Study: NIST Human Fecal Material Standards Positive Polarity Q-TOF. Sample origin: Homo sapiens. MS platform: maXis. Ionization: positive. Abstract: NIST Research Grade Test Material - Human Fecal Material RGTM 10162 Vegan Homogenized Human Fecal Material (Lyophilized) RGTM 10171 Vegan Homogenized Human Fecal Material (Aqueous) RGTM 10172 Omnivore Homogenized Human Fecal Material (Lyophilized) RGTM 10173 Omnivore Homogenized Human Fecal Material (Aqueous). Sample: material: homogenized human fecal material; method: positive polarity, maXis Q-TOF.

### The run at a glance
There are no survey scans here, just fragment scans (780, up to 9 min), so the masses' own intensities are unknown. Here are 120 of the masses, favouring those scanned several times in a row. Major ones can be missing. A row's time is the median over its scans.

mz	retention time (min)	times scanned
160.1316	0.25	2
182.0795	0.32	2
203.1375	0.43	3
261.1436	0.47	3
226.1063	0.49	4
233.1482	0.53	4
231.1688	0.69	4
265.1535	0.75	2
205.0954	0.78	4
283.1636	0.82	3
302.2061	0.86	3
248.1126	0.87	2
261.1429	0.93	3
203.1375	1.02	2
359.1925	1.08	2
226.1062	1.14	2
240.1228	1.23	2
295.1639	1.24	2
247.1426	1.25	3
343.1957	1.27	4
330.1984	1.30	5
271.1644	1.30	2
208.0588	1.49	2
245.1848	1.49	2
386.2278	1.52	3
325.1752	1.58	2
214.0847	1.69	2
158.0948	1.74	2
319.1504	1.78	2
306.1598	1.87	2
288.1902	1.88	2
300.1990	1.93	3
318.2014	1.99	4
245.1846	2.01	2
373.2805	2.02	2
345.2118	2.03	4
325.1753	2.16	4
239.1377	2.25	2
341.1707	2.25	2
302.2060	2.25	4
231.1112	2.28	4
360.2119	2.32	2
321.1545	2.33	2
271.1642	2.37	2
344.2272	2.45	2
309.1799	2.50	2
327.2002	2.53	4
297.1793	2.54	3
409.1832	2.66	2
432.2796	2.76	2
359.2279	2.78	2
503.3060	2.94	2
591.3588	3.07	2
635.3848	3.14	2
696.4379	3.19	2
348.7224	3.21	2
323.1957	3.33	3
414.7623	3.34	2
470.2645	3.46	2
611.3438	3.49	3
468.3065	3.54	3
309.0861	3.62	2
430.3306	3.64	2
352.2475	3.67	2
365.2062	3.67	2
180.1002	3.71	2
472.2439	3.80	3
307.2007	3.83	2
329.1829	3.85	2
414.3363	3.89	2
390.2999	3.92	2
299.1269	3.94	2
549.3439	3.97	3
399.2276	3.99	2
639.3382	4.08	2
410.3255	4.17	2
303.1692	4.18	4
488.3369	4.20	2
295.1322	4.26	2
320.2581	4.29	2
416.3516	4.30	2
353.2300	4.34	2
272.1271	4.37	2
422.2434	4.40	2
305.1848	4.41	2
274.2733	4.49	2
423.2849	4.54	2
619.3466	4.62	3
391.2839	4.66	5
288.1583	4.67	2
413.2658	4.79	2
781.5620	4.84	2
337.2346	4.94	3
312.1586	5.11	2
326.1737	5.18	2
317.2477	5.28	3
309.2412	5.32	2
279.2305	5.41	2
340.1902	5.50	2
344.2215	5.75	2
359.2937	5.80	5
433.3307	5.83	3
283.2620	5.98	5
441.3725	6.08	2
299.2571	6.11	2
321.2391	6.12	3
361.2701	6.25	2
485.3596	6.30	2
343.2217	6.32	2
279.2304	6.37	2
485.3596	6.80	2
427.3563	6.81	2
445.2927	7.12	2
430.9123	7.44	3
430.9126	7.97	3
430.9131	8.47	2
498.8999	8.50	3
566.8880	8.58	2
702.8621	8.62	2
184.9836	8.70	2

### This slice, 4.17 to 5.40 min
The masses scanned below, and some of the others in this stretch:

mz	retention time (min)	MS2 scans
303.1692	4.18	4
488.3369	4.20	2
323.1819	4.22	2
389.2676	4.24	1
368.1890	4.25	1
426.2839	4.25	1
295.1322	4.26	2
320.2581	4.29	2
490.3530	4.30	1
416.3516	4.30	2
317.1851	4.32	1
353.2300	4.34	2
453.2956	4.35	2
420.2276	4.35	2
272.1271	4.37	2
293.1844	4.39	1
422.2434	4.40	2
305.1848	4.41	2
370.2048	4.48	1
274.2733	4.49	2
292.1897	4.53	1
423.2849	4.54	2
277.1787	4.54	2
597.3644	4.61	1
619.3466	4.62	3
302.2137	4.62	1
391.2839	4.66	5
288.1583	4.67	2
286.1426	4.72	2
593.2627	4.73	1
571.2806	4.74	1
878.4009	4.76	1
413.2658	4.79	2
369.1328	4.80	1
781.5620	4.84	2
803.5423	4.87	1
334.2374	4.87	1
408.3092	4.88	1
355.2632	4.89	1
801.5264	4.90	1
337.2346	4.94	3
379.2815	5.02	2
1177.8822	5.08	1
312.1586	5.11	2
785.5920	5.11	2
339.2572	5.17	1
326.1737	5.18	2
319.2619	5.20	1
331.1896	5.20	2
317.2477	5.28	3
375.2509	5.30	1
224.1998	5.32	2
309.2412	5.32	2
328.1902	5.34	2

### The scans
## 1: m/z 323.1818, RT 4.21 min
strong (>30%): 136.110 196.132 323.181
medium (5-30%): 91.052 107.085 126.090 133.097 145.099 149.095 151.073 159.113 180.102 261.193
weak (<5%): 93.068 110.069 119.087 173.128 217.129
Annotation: By mass alone: 145.099 C11H13+, 107.085 C8H11+.

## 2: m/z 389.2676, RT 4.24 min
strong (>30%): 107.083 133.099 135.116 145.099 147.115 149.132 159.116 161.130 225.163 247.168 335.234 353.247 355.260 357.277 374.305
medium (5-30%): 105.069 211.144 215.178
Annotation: The ion is C24H37O4+. Class: Steroids and steroid derivatives.
Annotated peaks: 335.234 C24H31O+; 247.168 C16H23O2+; 225.163 C17H21+; 215.178 C16H23+; 211.144 C16H19+; 161.130 C12H17+; 159.116 C12H15+; 149.132 C11H17+; 147.115 C11H15+; 145.099 C11H13+; 135.116 C10H15+; 133.099 C10H13+; 107.083 C8H11+; 105.069 C8H9+
Chance of each structure: 3-alpha-7-beta-12-keto, CC(CCC(=O)O)C1CCC2C3C(O)CC4CC(O)CCC4(C)C3CC(=O)C12C as [M+H-H2O]+ 0.16; 3,12-Diketocholanic acid, CC(CCC(=O)O)C1CCC2C3CCC4CC(=O)CCC4(C)C3CC(=O)C12C as [M+H]+ 0.04; CC(CCC(=O)O)C1CCC2C3C(O)C(=O)C4CC(O)CCC4(C)C3CCC12C as [M+H-H2O]+ 0.04; CC(CCC(=O)O)C1CCC2C3CCC4CC(O)CC(=O)C4(C)C3CC(O)C12C as [M+H-H2O]+ 0.04; 3beta-Hydroxy-19-oxochol-5-en-24-oic Acid, CC(CCC(=O)O)C1CCC2C3CC=C4CC(O)CCC4(C=O)C3CCC12C as [M+H]+ 0.03; not listed 0.69

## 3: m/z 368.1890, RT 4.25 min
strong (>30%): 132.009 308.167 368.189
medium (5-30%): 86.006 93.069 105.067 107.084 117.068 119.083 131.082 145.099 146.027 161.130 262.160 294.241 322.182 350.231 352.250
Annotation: Ion C19H30NO4S+, likely [M+H]+ of C19H29NO4S; structure open.
Annotated peaks: 368.189 C19H30NO4S+ (precursor); 322.182 C18H28NO2S+; 308.167 C17H26NO2S+; 262.160 C16H24NS+; 161.130 C12H17+; 145.099 C11H13+; 132.009 C4H6NO2S+; 119.083 C9H11+; 117.068 C9H9+; 107.084 C8H11+; 93.069 C7H9+; 86.006 C3H4NS+

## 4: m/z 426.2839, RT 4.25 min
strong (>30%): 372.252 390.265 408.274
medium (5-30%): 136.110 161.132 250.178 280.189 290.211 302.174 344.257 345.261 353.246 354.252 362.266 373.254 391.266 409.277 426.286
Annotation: Ion C23H40NO6+, likely [M+H]+ of C23H39NO6; structure open.

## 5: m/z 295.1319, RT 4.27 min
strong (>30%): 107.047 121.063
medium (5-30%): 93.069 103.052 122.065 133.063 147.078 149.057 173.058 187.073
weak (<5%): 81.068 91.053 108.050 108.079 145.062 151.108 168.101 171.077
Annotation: Ion C19H19O3+, likely [M+H]+ of C19H18O3; structure open.
Annotated peaks: 187.073 C12H11O2+; 173.058 C11H9O2+; 149.057 C9H9O2+; 147.078 C10H11O+; 145.062 C10H9O+; 133.063 C9H9O+; 121.063 C8H9O+; 107.047 C7H7O+; 103.052 C8H7+; 93.069 C7H9+; 91.053 C7H7+

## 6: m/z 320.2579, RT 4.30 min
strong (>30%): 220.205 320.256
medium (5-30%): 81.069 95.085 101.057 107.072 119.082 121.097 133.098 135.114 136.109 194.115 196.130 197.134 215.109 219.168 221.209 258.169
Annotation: The ion is C20H34NO2+.
Annotated peaks: 320.256 C20H34NO2+ (precursor); 220.205 C15H26N+; 196.130 C11H18NO2+; 194.115 C11H16NO2+; 135.114 C10H15+; 95.085 C7H11+; 81.069 C6H9+

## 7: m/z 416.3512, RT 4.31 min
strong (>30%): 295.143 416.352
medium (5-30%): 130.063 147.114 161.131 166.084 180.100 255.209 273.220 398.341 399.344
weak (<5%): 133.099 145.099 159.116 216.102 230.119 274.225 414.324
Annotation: By mass alone: 161.131 C12H17+, 159.116 C12H15+.

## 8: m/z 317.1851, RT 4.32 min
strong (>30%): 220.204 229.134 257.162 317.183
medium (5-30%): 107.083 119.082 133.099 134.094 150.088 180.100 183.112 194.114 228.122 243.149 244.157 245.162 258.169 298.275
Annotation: Tentative composition C18H25N2O3+.
Annotated peaks: 317.183 C18H25N2O3+ (precursor); 257.162 C16H21N2O+; 245.162 C15H21N2O+; 194.114 C11H16NO2+; 183.112 C9H15N2O2+; 180.100 C10H14NO2+; 150.088 C9H12NO+; 134.094 C9H12N+; 133.099 C10H13+; 107.083 C8H11+

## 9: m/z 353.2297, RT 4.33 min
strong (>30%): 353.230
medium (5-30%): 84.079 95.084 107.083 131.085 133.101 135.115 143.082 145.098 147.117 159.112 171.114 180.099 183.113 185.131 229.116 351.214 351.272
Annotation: By mass alone: 133.101 C10H13+, 131.085 C10H11+, 95.084 C7H11+, 84.079 C5H10N+. Commonly read as 84.079 (lysine or pipecolate immonium), though other structures fit.

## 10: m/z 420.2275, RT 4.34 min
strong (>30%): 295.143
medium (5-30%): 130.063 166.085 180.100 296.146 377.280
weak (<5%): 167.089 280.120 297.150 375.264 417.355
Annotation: Tentative composition C25H30N3O3+.
Annotated peaks: 180.100 C10H14NO2+; 166.085 C9H12NO2+; 130.063 C9H8N+

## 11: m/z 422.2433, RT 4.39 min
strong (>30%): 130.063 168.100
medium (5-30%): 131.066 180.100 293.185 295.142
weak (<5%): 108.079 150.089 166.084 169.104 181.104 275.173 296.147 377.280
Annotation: Ion C25H32N3O3+, likely [M+H]+ of C25H31N3O3; structure open.
Annotated peaks: 180.100 C10H14NO2+; 168.100 C9H14NO2+; 130.063 C9H8N+

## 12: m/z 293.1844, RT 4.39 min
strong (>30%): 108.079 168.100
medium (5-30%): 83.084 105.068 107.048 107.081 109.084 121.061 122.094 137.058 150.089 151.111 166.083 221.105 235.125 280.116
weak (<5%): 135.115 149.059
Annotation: Ranked ion formulas (unconfirmed): C16H25N2O3+, score 0.55. The first would be C16H24N2O3 as [M+H]+. Under C16H25N2O3+: fragments: 168.100 C9H14NO2+, 166.083 C9H12NO2+, 151.111 C10H15O+, 150.089 C9H12NO+, 149.059 C9H9O2+, 137.058 C8H9O2+, 135.115 C10H15+, 108.079 C7H10N+, 107.081 C3H11N2O2+, 107.048 C7H7O+, 105.068 C8H9+, 83.084 C6H11+.

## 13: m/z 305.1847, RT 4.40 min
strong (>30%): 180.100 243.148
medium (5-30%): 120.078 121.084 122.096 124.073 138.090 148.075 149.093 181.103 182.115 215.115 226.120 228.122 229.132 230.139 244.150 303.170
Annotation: Ion C17H25N2O3+, likely [M+H]+ of C17H24N2O3; structure open.
Annotated peaks: 243.148 C15H19N2O+; 229.132 C14H17N2O+; 226.120 C15H16NO+; 215.115 C13H15N2O+; 182.115 C10H16NO2+; 180.100 C10H14NO2+; 149.093 C10H13O+; 148.075 C9H10NO+; 138.090 C8H12NO+; 124.073 C7H10NO+; 122.096 C8H12N+; 121.084 C5H13O3+

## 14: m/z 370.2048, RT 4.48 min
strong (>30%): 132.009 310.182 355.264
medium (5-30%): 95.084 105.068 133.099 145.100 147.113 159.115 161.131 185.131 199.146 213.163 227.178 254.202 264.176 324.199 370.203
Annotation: Tentative composition C19H32NO4S+.
Annotated peaks: 370.203 C19H32NO4S+ (precursor); 310.182 C17H28NO2S+; 264.176 C16H26NS+; 227.178 C17H23+; 213.163 C16H21+; 199.146 C15H19+; 185.131 C14H17+; 161.131 C12H17+; 159.115 C12H15+; 145.100 C11H13+; 133.099 C10H13+; 132.009 C4H6NO2S+; 105.068 C8H9+; 95.084 C7H11+

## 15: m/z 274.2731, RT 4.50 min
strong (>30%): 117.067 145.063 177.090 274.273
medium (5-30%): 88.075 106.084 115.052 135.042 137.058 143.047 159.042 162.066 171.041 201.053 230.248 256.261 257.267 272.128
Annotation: The ion is C16H36NO2+. Much of the strong signal is not assigned to this ion.

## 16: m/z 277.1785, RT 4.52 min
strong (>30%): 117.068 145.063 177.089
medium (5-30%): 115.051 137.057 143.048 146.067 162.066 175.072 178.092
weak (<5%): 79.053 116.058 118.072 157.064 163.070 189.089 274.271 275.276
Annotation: Neutral formula C17H26O4 ([M+H-H2O]+); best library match 6-Gingerol, SMILES CCCCCC(O)CC(=O)CCc1ccc(O)c(OC)c1. Belongs to Phenols.
Annotated peaks: 189.089 C12H13O2+; 177.089 C11H13O2+; 175.072 C11H11O2+; 145.063 C10H9O+; 143.048 C10H7O+; 137.057 C8H9O2+; 117.068 C9H9+

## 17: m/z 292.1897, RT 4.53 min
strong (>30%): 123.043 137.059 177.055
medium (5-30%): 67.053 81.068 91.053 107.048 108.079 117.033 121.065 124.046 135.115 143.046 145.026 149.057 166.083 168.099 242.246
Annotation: The ion is C17H26NO3+.
Annotated peaks: 168.099 C9H14NO2+; 149.057 C9H9O2+; 145.026 C9H5O2+; 143.046 C10H7O+; 137.059 C8H9O2+; 135.115 C10H15+; 123.043 C7H7O2+; 117.033 C8H5O+; 108.079 C7H10N+; 107.048 C7H7O+; 91.053 C7H7+; 81.068 C6H9+; 67.053 C5H7+
Chance of each structure for C17H25NO3 [M+H]+: N-[(3,4-dihydroxyphenyl)methyl]-8-methylnon-6-enamide, CC(C)C=CCCCCC(=O)NCc1ccc(O)c(O)c1 0.27; C=CCCCCCCCC(=O)NCc1ccc(O)c(O)c1 (in silico) 0.04; not listed 0.69

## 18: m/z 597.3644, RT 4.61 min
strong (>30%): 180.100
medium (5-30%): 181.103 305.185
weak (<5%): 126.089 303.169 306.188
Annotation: [M+H]+ of C33H48N4O6, probably Stercobilinogen, CCC1C(=O)NC(Cc2[nH]c(Cc3[nH]c(CC4NC(=O)C(C)C4CC)c(C)c3CCC(=O)O)c(CCC(=O)O)c2C)C1C.
Annotated peaks: 180.100 C10H14NO2+; 126.089 C7H12NO+
Chance of each structure for C33H48N4O6 [M+H]+: Stercobilinogen, CCC1C(=O)NC(Cc2[nH]c(Cc3[nH]c(CC4NC(=O)C(C)C4CC)c(C)c3CCC(=O)O)c(CCC(=O)O)c2C)C1C 0.72; not listed 0.28

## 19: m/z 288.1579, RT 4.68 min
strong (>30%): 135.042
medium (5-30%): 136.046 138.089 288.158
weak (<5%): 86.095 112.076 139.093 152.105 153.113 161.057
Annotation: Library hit: Piperanine; C17H21NO3; [M+H]+; O=C(C=CCCc1ccc2c(c1)OCO2)N1CCCCC1. Belongs to Organoheterocyclic compounds / Benzodioxoles.
Annotated peaks: 288.158 C17H22NO3+ (precursor); 161.057 C10H9O2+; 152.105 C9H14NO+ (piece *CC=CC(=O)N1CCCCC1); 138.089 C8H12NO+ (piece *C=CC(=O)N1CCCCC1); 135.042 C8H7O2+ methylenedioxybenzyl or methoxybenzoyl

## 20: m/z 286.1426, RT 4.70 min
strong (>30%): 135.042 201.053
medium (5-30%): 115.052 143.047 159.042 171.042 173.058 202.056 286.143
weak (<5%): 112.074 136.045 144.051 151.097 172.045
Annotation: Level 2: Piperine | C17H19NO3 | [M+H]+ | O=C(C=CC=Cc1ccc2c(c1)OCO2)N1CCCCC1.
Annotated peaks: 286.143 C17H20NO3+ (precursor); 201.053 C12H9O3+ (piece *C(=O)C=CC=Cc1ccc2c(c1)OCO2); 173.058 C11H9O2+ (piece *C=CC=Cc1ccc2c(c1)OCO2); 171.042 C11H7O2+; 159.042 C10H7O2+; 143.047 C10H7O+; 135.042 C8H7O2+; 115.052 C9H7+; 112.074 C6H10NO+ (piece *C(=O)N1CCCCC1)

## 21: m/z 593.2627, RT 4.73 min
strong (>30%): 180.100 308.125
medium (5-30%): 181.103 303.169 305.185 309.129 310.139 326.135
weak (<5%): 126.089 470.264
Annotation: Appears at about the same time as scan 20, and together they fit one molecule, C17H19NO3, as [M+H]+ there and [2M+Na]+ here. So this ion is probably C34H38N2NaO6+.
Annotated peaks: 180.100 C10H14NO2+

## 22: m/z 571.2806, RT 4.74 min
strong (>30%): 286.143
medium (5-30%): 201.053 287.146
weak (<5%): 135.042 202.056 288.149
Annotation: Comes out with scan 20, and together they fit one molecule, C17H19NO3, as [M+H]+ there and [2M+H]+ here. So this ion is probably C34H39N2O6+.
Annotated peaks: 286.143 C17H20NO3+; 201.053 C12H9O3+

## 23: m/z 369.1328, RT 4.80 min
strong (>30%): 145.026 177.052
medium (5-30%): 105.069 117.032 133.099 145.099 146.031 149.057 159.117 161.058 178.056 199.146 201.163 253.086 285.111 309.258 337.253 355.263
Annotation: curcumin, COc1cc(C=CC(=O)CC(=O)C=Cc2ccc(O)c(OC)c2)ccc1O or a close isomer (C21H20O6, [M+H]+).
Annotated peaks: 285.111 C17H17O4+; 177.052 C10H9O3+; 161.058 C10H9O2+; 149.057 C9H9O2+; 145.099 C11H13+; 145.026 C9H5O2+; 133.099 C10H13+; 117.032 C8H5O+; 105.069 C8H9+
Chance of each structure for C21H20O6 [M+H]+: curcumin, COc1cc(C=CC(=O)CC(=O)C=Cc2ccc(O)c(OC)c2)ccc1O 0.34; COc1ccc(C=CC(=O)CC(=O)C=Cc2cccc(O)c2OC)cc1O 0.23; COc1ccc(C=CC(=O)CC(=O)C=Cc2ccc(O)c(OC)c2)cc1O 0.05; not listed 0.38

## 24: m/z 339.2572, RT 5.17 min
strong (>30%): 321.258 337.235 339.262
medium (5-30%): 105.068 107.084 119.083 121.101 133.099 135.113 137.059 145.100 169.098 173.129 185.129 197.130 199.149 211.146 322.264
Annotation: By mass alone: 121.101 C9H13+.

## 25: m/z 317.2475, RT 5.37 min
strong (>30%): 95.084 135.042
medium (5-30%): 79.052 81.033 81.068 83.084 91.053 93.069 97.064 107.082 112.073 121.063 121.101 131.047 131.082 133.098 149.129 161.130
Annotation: The ion is C21H33O2+. This scan alone may not settle the call.
Annotated peaks: 161.130 C12H17+; 135.042 C8H7O2+; 133.098 C10H13+; 131.047 C9H7O+; 121.101 C9H13+; 121.063 C8H9O+; 97.064 C6H9O+; 95.084 C7H11+; 93.069 C7H9+; 91.053 C7H7+; 83.084 C6H11+; 81.068 C6H9+; 81.033 C5H5O+; 79.052 C6H7+

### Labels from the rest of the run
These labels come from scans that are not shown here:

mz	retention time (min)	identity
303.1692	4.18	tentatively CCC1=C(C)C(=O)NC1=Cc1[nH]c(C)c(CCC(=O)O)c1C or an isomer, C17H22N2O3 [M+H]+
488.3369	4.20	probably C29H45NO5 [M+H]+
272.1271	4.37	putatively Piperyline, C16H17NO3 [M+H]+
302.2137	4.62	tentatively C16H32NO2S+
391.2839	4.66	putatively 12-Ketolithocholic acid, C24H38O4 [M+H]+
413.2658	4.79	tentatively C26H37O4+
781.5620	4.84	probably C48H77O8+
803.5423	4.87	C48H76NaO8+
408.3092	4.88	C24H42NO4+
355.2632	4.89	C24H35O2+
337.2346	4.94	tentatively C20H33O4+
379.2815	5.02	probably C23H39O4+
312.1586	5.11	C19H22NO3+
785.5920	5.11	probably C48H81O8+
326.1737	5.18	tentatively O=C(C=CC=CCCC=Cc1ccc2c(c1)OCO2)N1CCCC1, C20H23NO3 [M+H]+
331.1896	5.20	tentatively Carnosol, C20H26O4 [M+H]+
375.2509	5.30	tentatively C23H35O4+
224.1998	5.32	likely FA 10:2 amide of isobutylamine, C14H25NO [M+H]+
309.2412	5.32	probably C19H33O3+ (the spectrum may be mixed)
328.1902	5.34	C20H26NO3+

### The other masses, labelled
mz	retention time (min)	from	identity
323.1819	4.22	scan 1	unknown
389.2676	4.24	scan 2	C24H37O4+
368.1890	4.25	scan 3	probably C19H29NO4S [M+H]+
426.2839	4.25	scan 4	probably C23H39NO6 [M+H]+
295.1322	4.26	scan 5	probably C19H18O3 [M+H]+
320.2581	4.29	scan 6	C20H34NO2+
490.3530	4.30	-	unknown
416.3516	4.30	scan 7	unknown
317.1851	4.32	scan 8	tentatively C18H25N2O3+
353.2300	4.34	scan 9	unknown
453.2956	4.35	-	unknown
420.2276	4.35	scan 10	tentatively C25H30N3O3+
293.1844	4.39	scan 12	unknown
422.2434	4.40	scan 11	probably C25H31N3O3 [M+H]+
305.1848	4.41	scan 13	probably C17H24N2O3 [M+H]+
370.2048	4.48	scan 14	tentatively C19H32NO4S+
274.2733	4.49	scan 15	probably C16H36NO2+ (the spectrum may be mixed)
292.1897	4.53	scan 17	C17H26NO3+
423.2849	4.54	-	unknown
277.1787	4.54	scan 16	putatively 6-Gingerol, C17H26O4 [M+H-H2O]+
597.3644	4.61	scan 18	likely Stercobilinogen, C33H48N4O6 [M+H]+
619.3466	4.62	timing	probably [M+Na]+ of the molecule that gives 597.3644 (likely Stercobilinogen)
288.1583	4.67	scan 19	putatively Piperanine, C17H21NO3 [M+H]+
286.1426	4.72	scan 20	putatively Piperine, C17H19NO3 [M+H]+
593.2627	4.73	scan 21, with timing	probably [2M+Na]+ of the molecule that gives 286.1426 (putatively Piperine)
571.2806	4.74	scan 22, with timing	probably [2M+H]+ of the molecule that gives 286.1426 (putatively Piperine)
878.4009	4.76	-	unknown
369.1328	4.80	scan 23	curcumin or an isomer, C21H20O6 [M+H]+
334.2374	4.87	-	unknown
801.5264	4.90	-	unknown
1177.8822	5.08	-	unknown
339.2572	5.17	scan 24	unknown
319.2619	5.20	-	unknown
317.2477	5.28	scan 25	probably C21H33O2+

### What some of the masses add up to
- At 4.61 min, 2 masses probably come from one molecule, likely Stercobilinogen (C33H48N4O6): 597.3644 [M+H]+ and 619.3466 [M+Na]+.
- At 4.72 min, 3 masses probably come from one molecule, putatively Piperine (C17H19NO3): 286.1426 [M+H]+, 571.2806 [2M+H]+ and 593.2627 [2M+Na]+.